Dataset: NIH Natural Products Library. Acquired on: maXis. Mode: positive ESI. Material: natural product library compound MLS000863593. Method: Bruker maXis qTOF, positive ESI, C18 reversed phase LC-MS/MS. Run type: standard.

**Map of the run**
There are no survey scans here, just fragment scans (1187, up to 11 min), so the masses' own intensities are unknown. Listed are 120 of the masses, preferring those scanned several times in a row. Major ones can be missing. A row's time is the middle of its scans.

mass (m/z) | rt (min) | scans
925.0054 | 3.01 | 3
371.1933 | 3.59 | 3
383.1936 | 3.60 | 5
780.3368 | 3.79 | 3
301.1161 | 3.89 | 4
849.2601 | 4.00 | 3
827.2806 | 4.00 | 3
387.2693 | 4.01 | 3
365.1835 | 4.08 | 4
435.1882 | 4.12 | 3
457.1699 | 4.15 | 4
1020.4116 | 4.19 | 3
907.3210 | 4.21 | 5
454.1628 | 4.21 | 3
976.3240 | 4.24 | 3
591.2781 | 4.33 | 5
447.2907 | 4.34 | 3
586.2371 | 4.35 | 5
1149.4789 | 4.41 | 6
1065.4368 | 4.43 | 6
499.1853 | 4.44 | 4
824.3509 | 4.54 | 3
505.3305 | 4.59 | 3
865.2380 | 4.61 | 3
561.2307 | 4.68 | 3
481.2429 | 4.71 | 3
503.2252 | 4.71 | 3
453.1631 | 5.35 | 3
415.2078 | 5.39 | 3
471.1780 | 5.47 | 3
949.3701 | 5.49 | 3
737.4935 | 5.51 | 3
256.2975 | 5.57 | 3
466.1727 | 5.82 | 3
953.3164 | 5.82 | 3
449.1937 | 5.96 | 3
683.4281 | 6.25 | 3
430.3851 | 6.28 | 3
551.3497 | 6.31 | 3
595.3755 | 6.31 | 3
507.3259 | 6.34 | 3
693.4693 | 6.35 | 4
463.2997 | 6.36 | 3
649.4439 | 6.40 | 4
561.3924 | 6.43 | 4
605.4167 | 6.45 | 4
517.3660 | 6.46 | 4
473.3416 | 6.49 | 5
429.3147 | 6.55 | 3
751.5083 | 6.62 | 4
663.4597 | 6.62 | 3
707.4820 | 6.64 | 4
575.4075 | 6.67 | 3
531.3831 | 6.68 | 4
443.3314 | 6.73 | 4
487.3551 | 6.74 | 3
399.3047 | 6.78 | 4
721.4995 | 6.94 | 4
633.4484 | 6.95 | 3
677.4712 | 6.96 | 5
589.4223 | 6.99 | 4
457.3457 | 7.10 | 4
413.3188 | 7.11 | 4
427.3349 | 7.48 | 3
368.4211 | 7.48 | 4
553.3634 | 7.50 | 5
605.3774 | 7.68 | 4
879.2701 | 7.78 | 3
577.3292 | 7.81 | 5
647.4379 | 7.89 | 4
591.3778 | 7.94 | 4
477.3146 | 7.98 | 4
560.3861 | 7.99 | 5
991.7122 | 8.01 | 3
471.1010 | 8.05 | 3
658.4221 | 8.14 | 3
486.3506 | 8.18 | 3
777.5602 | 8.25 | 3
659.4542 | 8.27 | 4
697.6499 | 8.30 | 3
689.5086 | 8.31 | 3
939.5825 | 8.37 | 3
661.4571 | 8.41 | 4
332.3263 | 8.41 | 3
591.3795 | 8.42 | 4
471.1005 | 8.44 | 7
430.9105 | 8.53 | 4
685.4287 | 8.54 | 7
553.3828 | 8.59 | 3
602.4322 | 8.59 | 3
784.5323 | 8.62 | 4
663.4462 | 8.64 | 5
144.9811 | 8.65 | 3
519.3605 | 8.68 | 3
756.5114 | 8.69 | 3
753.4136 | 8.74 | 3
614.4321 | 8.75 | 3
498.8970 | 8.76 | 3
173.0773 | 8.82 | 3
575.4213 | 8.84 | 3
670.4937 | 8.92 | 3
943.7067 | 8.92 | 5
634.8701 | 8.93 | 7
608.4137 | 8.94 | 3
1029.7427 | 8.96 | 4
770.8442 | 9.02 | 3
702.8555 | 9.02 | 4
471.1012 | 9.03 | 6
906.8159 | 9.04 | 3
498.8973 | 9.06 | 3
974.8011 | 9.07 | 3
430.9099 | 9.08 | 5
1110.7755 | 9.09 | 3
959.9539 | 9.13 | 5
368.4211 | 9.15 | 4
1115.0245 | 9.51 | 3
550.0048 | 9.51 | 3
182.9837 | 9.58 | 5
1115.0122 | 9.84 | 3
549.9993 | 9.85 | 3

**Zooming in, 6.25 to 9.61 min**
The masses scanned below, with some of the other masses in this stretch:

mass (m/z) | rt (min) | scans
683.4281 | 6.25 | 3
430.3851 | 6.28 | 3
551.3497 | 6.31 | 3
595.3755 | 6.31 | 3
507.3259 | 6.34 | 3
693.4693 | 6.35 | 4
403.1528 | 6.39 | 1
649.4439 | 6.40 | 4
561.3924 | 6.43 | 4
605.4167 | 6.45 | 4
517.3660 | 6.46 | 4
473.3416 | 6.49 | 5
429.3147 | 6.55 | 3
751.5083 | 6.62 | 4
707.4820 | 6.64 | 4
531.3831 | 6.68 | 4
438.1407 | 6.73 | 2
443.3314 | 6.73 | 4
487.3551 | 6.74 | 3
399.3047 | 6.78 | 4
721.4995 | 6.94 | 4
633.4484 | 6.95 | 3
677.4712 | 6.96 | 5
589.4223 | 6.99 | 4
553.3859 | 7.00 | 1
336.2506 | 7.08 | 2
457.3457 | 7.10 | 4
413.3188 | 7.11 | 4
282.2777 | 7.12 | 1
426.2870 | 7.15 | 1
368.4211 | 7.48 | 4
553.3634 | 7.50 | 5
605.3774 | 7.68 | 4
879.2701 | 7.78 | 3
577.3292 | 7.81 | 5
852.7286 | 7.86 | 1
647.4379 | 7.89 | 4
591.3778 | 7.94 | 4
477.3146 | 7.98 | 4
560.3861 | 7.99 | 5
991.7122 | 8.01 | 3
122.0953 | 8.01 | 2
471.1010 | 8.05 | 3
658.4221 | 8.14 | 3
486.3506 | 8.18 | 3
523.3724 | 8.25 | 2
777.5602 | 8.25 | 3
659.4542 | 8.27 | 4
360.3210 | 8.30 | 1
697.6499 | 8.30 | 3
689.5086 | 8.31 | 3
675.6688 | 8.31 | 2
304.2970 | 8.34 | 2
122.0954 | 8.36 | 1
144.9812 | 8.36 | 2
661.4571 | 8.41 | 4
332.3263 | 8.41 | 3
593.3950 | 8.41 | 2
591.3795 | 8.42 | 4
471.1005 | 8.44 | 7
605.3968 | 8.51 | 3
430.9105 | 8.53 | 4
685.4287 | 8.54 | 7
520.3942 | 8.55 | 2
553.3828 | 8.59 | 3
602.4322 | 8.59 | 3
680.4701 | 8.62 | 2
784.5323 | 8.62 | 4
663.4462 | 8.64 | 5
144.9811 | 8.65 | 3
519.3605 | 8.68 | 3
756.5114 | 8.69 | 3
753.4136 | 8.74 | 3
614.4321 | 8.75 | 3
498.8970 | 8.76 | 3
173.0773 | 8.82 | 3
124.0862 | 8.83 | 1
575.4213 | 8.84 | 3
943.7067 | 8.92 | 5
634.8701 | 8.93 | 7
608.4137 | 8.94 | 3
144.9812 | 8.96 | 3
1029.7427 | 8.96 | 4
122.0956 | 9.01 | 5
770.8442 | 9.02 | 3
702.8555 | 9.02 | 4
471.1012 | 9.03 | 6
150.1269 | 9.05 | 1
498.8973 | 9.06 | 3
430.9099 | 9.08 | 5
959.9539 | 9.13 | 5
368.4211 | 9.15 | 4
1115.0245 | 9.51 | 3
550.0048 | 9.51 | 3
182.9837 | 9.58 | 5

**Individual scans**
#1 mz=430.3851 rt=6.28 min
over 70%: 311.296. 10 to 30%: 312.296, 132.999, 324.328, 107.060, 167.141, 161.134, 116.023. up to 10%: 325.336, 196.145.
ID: Tentative composition C25H52NO4+. A better scan would help confirm this. (p = 0.80)

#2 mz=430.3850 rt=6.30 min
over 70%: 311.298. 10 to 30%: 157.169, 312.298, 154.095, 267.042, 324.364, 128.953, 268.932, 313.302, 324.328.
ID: Tentative composition C25H52NO4+. A better scan would help confirm this. (p = 0.80)

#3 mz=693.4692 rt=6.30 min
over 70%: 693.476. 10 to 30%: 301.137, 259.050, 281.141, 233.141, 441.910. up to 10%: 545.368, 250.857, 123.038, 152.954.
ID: Candidate ion formulas, none certain: C36H70O10P+ 0.10.

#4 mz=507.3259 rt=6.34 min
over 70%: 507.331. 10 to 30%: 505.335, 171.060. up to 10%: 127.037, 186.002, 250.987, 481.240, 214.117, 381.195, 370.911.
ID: Tentative composition C29H47O7+. A better scan would help confirm this.

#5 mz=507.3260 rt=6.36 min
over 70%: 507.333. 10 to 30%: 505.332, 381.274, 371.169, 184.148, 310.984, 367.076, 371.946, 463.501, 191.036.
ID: Tentative composition C29H47O7+. A better scan would help confirm this. Much of the strong signal is not assigned to this ion.

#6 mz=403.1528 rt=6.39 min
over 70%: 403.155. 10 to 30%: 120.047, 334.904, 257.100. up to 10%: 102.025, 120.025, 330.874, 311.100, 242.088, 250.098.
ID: Unassigned.

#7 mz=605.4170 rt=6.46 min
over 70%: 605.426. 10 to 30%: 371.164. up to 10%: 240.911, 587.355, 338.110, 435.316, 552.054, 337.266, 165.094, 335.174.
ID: Tentative composition C30H62NaO10+. Another ion of the same compound would help confirm this.

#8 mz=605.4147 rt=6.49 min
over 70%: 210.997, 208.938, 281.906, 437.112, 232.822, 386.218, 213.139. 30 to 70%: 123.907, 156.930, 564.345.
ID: Tentative composition C30H62NaO10+. Another ion of the same compound would help confirm this. Much of the strong signal is not assigned to this ion.

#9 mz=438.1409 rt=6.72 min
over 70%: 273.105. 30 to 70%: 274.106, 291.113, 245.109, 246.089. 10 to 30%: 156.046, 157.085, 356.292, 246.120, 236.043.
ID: No annotation.

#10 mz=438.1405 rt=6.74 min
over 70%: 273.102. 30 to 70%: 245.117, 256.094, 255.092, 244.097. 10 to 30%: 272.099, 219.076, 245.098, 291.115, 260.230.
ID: Unassigned.

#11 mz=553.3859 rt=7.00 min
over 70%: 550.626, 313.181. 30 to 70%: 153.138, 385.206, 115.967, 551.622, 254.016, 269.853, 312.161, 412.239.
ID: Tentative composition C33H54NaO5+. Another ion of the same compound would help confirm this. Much of the strong signal is not assigned to this ion.

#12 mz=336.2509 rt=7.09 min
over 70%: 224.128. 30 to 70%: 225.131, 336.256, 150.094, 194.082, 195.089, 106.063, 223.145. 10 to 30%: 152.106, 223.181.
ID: Fragments: 224.128 C12H18NO3+, 150.094 C9H12NO+. The ion is C20H34NO3+. Much of the strong signal is not assigned to this ion.

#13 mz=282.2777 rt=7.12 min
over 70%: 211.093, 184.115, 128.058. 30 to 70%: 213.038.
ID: Tentative composition C18H36NO+. Much of the strong signal is not assigned to this ion.

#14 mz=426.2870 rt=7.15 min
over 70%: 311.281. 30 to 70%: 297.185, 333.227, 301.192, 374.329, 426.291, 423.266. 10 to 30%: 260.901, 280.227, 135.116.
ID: Candidate ion formulas, none certain: C23H40NO6+ 0.10.

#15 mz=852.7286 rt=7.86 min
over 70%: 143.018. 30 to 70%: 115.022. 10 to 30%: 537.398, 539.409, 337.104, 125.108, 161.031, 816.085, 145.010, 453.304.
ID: Fragments with one fitting formula: 125.108 C7H13N2+.

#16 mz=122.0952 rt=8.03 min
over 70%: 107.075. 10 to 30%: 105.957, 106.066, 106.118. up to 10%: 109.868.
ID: Ion C8H12N+, likely [M+H]+ of C8H11N; structure open. (p = 0.91).
Candidates for C8H11N [M+H]+, with the chance of each: 0.13 2,4,6-Trimethylpyridine, Cc1cc(C)nc(C)c1 | 0.06 N,N-Dimethylaniline, CN(C)c1ccccc1 | 0.81 something else

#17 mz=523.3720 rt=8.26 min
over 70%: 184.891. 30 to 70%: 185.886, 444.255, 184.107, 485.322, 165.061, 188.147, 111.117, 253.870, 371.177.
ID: Fragments with one fitting formula: 111.117 C8H15+.

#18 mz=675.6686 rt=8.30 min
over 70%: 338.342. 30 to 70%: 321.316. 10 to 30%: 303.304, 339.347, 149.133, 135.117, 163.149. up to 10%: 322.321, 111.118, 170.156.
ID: A weak lead: FA 22:1 amide, C22H43NO, [2M+H]+. Another ion of the same compound would help confirm this. (p = 0.74)

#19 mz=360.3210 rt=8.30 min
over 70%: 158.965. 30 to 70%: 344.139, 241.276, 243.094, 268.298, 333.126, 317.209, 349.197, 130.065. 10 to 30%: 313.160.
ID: Appears at about the same time as scan 18, and together they fit one molecule, C22H43NO, as [2M+H]+ there and [M+Na]+ here. That would make the ion C22H43NNaO+.

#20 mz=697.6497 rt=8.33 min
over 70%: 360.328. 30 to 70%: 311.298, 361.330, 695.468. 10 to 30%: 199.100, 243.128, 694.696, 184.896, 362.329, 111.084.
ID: Elutes with scan 18, and the two masses fit one molecule, C22H43NO, as [2M+H]+ there and [2M+Na]+ here. The ion is then C44H86N2NaO2+.

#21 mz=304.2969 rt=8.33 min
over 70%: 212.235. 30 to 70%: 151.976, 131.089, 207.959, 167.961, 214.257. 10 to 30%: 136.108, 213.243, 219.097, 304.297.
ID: Tentative composition C21H38N+. A better scan would help confirm this. Much of the strong signal is not assigned to this ion.

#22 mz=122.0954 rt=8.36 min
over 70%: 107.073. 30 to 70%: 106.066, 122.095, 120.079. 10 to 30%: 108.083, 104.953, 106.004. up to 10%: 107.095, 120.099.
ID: Ion C8H12N+, likely [M+H]+ of C8H11N; structure open. A better scan would help confirm this. (p = 0.91).
Candidates for C8H11N [M+H]+, with the chance of each: 0.31 N,N-Dimethylaniline, CN(C)c1ccccc1 | 0.04 3,5-Xylidine, Cc1cc(C)cc(N)c1 | 0.03 3,4-Dimethylaniline, Cc1ccc(N)cc1C | 0.62 something else

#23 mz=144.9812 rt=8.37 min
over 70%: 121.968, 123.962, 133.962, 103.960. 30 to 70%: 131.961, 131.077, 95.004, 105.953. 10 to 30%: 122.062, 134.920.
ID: Reads as inorganic or metal-containing ion. (p = 0.80)

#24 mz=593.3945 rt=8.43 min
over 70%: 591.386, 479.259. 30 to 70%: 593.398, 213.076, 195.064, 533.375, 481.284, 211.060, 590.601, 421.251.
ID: Tentative composition C32H58NaO8+. A better scan would help confirm this.

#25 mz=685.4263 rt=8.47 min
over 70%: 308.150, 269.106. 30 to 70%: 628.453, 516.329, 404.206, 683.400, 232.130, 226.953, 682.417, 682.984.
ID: Tentative composition C42H63NaO4P+. Another ion of the same compound would help confirm this.

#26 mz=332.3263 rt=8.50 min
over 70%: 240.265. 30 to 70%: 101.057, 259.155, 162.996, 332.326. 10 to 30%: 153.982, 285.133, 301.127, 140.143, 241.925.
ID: Tentative composition C23H42N+. A better scan would help confirm this. Much of the strong signal is not assigned to this ion.

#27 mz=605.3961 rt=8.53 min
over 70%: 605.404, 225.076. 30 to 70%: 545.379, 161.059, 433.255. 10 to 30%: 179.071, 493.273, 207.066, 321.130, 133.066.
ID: Fragments: 493.273 C25H42NaO8+, 433.255 C23H38NaO6+, 207.066 C11H11O4+, 179.071 C10H11O3+, 133.066 C9H9O+. Tentative composition C33H58NaO8+. (p = 0.67)

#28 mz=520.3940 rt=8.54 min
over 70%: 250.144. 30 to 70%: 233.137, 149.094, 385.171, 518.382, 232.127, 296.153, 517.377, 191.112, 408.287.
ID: Candidate ion formulas, none certain: C26H54N3O7+ 0.11.

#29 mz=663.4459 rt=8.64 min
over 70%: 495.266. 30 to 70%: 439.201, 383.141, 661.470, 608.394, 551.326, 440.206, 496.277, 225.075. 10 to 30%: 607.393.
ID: Tentative composition C42H64O4P+. A better scan would help confirm this. (p = 0.87).
Candidates for C42H63O4P [M+H]+, with the chance of each: 0.35 Tris(2,4-di-tert-butylphenyl)phosphate, CC(C)(C)c1ccc(OP(=O)(Oc2ccc(C(C)(C)C)cc2C(C)(C)C)Oc2ccc(C(C)(C)C)cc2C(C)(C)C)c(C(C)(C)C)c1 | 0.05 tris(2,6-ditert-butylphenyl) phosphate, CC(C)(C)c1cccc(C(C)(C)C)c1OP(=O)(Oc1c(C(C)(C)C)cccc1C(C)(C)C)Oc1c(C(C)(C)C)cccc1C(C)(C)C | 0.60 something else

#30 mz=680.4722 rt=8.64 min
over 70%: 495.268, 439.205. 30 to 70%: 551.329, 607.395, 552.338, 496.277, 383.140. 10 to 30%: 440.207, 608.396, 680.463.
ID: Assigned product ions: 551.329 C34H48O4P+, 495.268 C30H40O4P+, 439.205 C26H32O4P+. Likely Tris(2,4-di-tert-butylphenyl)phosphate, CC(C)(C)c1ccc(OP(=O)(Oc2ccc(C(C)(C)C)cc2C(C)(C)C)Oc2ccc(C(C)(C)C)cc2C(C)(C)C)c(C(C)(C)C)c1 (C42H63O4P, [M+NH4]+). (p = 0.82). Likely class: Organic phosphoric acids and derivatives.
Candidates for C42H63O4P [M+NH4]+, with the chance of each: 0.82 Tris(2,4-di-tert-butylphenyl)phosphate, CC(C)(C)c1ccc(OP(=O)(Oc2ccc(C(C)(C)C)cc2C(C)(C)C)Oc2ccc(C(C)(C)C)cc2C(C)(C)C)c(C(C)(C)C)c1 | 0.18 something else

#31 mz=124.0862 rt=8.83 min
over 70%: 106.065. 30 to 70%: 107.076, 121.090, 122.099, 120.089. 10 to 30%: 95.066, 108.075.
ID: Tentative composition C6H10N3+. A better scan would help confirm this. Much of the strong signal is not assigned to this ion.

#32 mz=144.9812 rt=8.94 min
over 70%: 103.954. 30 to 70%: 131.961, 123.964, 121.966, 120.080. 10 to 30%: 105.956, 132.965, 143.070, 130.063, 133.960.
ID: Reads as inorganic or metal-containing ion. A better scan would help confirm this. (p = 0.75)

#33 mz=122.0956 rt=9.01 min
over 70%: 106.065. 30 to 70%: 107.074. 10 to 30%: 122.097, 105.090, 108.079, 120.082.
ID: Tentatively N,N-Dimethylaniline, CN(C)c1ccccc1 (C8H11N, [M+H]+). (p = 0.59). Likely class: Pyridines and derivatives.
Candidates for C8H11N [M+H]+, with the chance of each: 0.59 N,N-Dimethylaniline, CN(C)c1ccccc1 | 0.05 2,4,6-Trimethylpyridine, Cc1cc(C)nc(C)c1 | 0.36 something else

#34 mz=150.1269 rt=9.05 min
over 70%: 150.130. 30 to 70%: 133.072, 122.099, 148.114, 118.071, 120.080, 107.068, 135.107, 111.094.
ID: Tentative composition C10H16N+. Much of the strong signal is not assigned to this ion.

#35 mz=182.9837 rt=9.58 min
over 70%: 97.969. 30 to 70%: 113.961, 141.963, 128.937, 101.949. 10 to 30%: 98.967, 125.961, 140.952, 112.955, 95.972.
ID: Reads as inorganic or metal-containing ion. A better scan would help confirm this. (p = 0.78)

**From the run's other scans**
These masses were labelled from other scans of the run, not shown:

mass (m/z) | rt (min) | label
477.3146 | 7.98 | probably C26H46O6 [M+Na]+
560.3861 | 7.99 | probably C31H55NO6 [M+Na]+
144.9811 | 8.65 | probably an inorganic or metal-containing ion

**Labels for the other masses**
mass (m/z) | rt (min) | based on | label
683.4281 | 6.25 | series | probably an ethoxylated polymer, one of a series 44.026 Da apart in neutral mass
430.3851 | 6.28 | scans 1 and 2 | tentatively C25H52NO4+
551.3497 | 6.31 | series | probably an ethoxylated polymer, one of a series 44.026 Da apart in neutral mass
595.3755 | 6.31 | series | probably an ethoxylated polymer, one of a series 44.026 Da apart in neutral mass
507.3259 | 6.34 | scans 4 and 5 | tentatively C29H47O7+, in a PEG-type series, so probably a contaminant
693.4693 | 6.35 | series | probably an ethoxylated polymer, one of a series 44.026 Da apart in neutral mass
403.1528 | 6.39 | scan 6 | unknown
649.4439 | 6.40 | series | probably an ethoxylated polymer, one of a series 44.026 Da apart in neutral mass
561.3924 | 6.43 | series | probably an ethoxylated polymer, one of a series 44.026 Da apart in neutral mass
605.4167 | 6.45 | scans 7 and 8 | tentatively C30H62NaO10+, in a PEG-type series, so probably a contaminant
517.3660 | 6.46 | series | probably an ethoxylated polymer, one of a series 44.026 Da apart in neutral mass
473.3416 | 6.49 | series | probably an ethoxylated polymer, one of a series 44.026 Da apart in neutral mass
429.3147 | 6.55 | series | probably an ethoxylated polymer, one of a series 44.026 Da apart in neutral mass
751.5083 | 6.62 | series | probably an ethoxylated polymer, one of a series 44.026 Da apart in neutral mass
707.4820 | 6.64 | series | probably an ethoxylated polymer, one of a series 44.026 Da apart in neutral mass
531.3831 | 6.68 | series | probably an ethoxylated polymer, one of a series 44.026 Da apart in neutral mass
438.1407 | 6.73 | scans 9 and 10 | unknown
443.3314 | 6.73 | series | probably an ethoxylated polymer, one of a series 44.026 Da apart in neutral mass
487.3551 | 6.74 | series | probably an ethoxylated polymer, one of a series 44.026 Da apart in neutral mass
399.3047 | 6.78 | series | probably an ethoxylated polymer, one of a series 44.026 Da apart in neutral mass
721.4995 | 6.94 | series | probably an ethoxylated polymer, one of a series 44.026 Da apart in neutral mass
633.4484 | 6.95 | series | probably an ethoxylated polymer, one of a series 44.026 Da apart in neutral mass
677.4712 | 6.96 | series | probably an ethoxylated polymer, one of a series 44.026 Da apart in neutral mass
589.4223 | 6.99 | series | probably an ethoxylated polymer, one of a series 44.026 Da apart in neutral mass
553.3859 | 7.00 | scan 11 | tentatively C33H54NaO5+ (the spectrum may be mixed)
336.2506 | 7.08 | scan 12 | probably C20H34NO3+ (the spectrum may be mixed)
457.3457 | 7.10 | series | probably an ethoxylated polymer, one of a series 44.026 Da apart in neutral mass
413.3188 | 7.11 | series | probably an ethoxylated polymer, one of a series 44.026 Da apart in neutral mass
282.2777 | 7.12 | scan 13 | tentatively C18H36NO+ (the spectrum may be mixed)
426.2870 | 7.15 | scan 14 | unknown
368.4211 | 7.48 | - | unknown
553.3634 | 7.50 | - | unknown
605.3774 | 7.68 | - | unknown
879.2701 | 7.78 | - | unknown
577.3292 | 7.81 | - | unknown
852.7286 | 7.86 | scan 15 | unknown
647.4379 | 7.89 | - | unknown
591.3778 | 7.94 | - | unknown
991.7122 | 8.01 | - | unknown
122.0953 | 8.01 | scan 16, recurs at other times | probably C8H11N [M+H]+ (perhaps background, or a peak's tail)
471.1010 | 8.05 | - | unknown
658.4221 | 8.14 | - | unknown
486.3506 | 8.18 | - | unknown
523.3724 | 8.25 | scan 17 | unknown
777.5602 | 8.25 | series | probably an ethoxylated polymer, one of a series 44.026 Da apart in neutral mass
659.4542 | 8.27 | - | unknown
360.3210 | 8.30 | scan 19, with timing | probably [M+Na]+ of the molecule that gives 675.6688 (tentatively FA 22:1 amide), usually a lab contaminant
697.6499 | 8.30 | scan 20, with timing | probably [2M+Na]+ of the molecule that gives 675.6688 (tentatively FA 22:1 amide), usually a lab contaminant
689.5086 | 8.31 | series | probably an ethoxylated polymer, one of a series 44.026 Da apart in neutral mass
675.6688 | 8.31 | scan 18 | tentatively FA 22:1 amide, C22H43NO [2M+H]+, usually a lab contaminant
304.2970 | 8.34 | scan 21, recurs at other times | tentatively C21H38N+ (the spectrum may be mixed) (perhaps background, or a peak's tail)
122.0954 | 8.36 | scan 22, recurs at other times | probably C8H11N [M+H]+ (perhaps background, or a peak's tail)
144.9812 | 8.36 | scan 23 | probably an inorganic or metal-containing ion
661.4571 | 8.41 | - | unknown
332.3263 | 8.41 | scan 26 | tentatively C23H42N+ (the spectrum may be mixed)
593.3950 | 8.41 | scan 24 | tentatively C32H58NaO8+
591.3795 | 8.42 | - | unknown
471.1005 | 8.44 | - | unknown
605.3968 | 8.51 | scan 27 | tentatively C33H58NaO8+
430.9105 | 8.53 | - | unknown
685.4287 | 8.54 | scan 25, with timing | probably [M+Na]+ of the molecule that gives 680.4701 (likely Tris(2,4-di-tert-butylphenyl)phosphate), usually a lab contaminant
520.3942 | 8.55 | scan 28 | unknown
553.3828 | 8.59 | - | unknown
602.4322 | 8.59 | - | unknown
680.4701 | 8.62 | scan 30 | likely Tris(2,4-di-tert-butylphenyl)phosphate, C42H63O4P [M+NH4]+, usually a lab contaminant
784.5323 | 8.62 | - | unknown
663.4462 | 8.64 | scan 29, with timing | probably [M+H]+ of the molecule that gives 680.4701 (likely Tris(2,4-di-tert-butylphenyl)phosphate), usually a lab contaminant
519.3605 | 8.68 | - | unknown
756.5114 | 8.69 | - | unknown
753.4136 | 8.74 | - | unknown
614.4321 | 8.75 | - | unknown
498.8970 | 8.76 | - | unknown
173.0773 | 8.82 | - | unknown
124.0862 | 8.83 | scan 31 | tentatively C6H10N3+ (the spectrum may be mixed)
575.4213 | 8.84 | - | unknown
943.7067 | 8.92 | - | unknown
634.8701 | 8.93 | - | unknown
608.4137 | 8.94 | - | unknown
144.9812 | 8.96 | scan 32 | probably an inorganic or metal-containing ion
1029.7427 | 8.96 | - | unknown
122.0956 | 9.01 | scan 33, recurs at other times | tentatively N,N-Dimethylaniline, C8H11N [M+H]+, usually a lab contaminant (perhaps background, or a peak's tail)
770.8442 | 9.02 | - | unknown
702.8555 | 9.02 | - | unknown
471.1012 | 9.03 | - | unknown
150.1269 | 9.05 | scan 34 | tentatively C10H16N+ (the spectrum may be mixed)
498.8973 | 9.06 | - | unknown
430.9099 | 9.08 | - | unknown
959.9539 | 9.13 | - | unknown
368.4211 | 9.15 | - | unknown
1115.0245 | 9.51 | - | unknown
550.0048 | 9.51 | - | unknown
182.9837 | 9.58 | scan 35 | probably an inorganic or metal-containing ion

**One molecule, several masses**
- At 8.31 min, 3 masses probably come from one molecule, tentatively FA 22:1 amide (C22H43NO), usually a lab contaminant: 675.6688 [2M+H]+, 360.3210 [M+Na]+ and 697.6499 [2M+Na]+.
- At 8.62 min, 3 masses probably come from one molecule, likely Tris(2,4-di-tert-butylphenyl)phosphate (C42H63O4P), usually a lab contaminant: 680.4701 [M+NH4]+, 663.4462 [M+H]+ and 685.4287 [M+Na]+.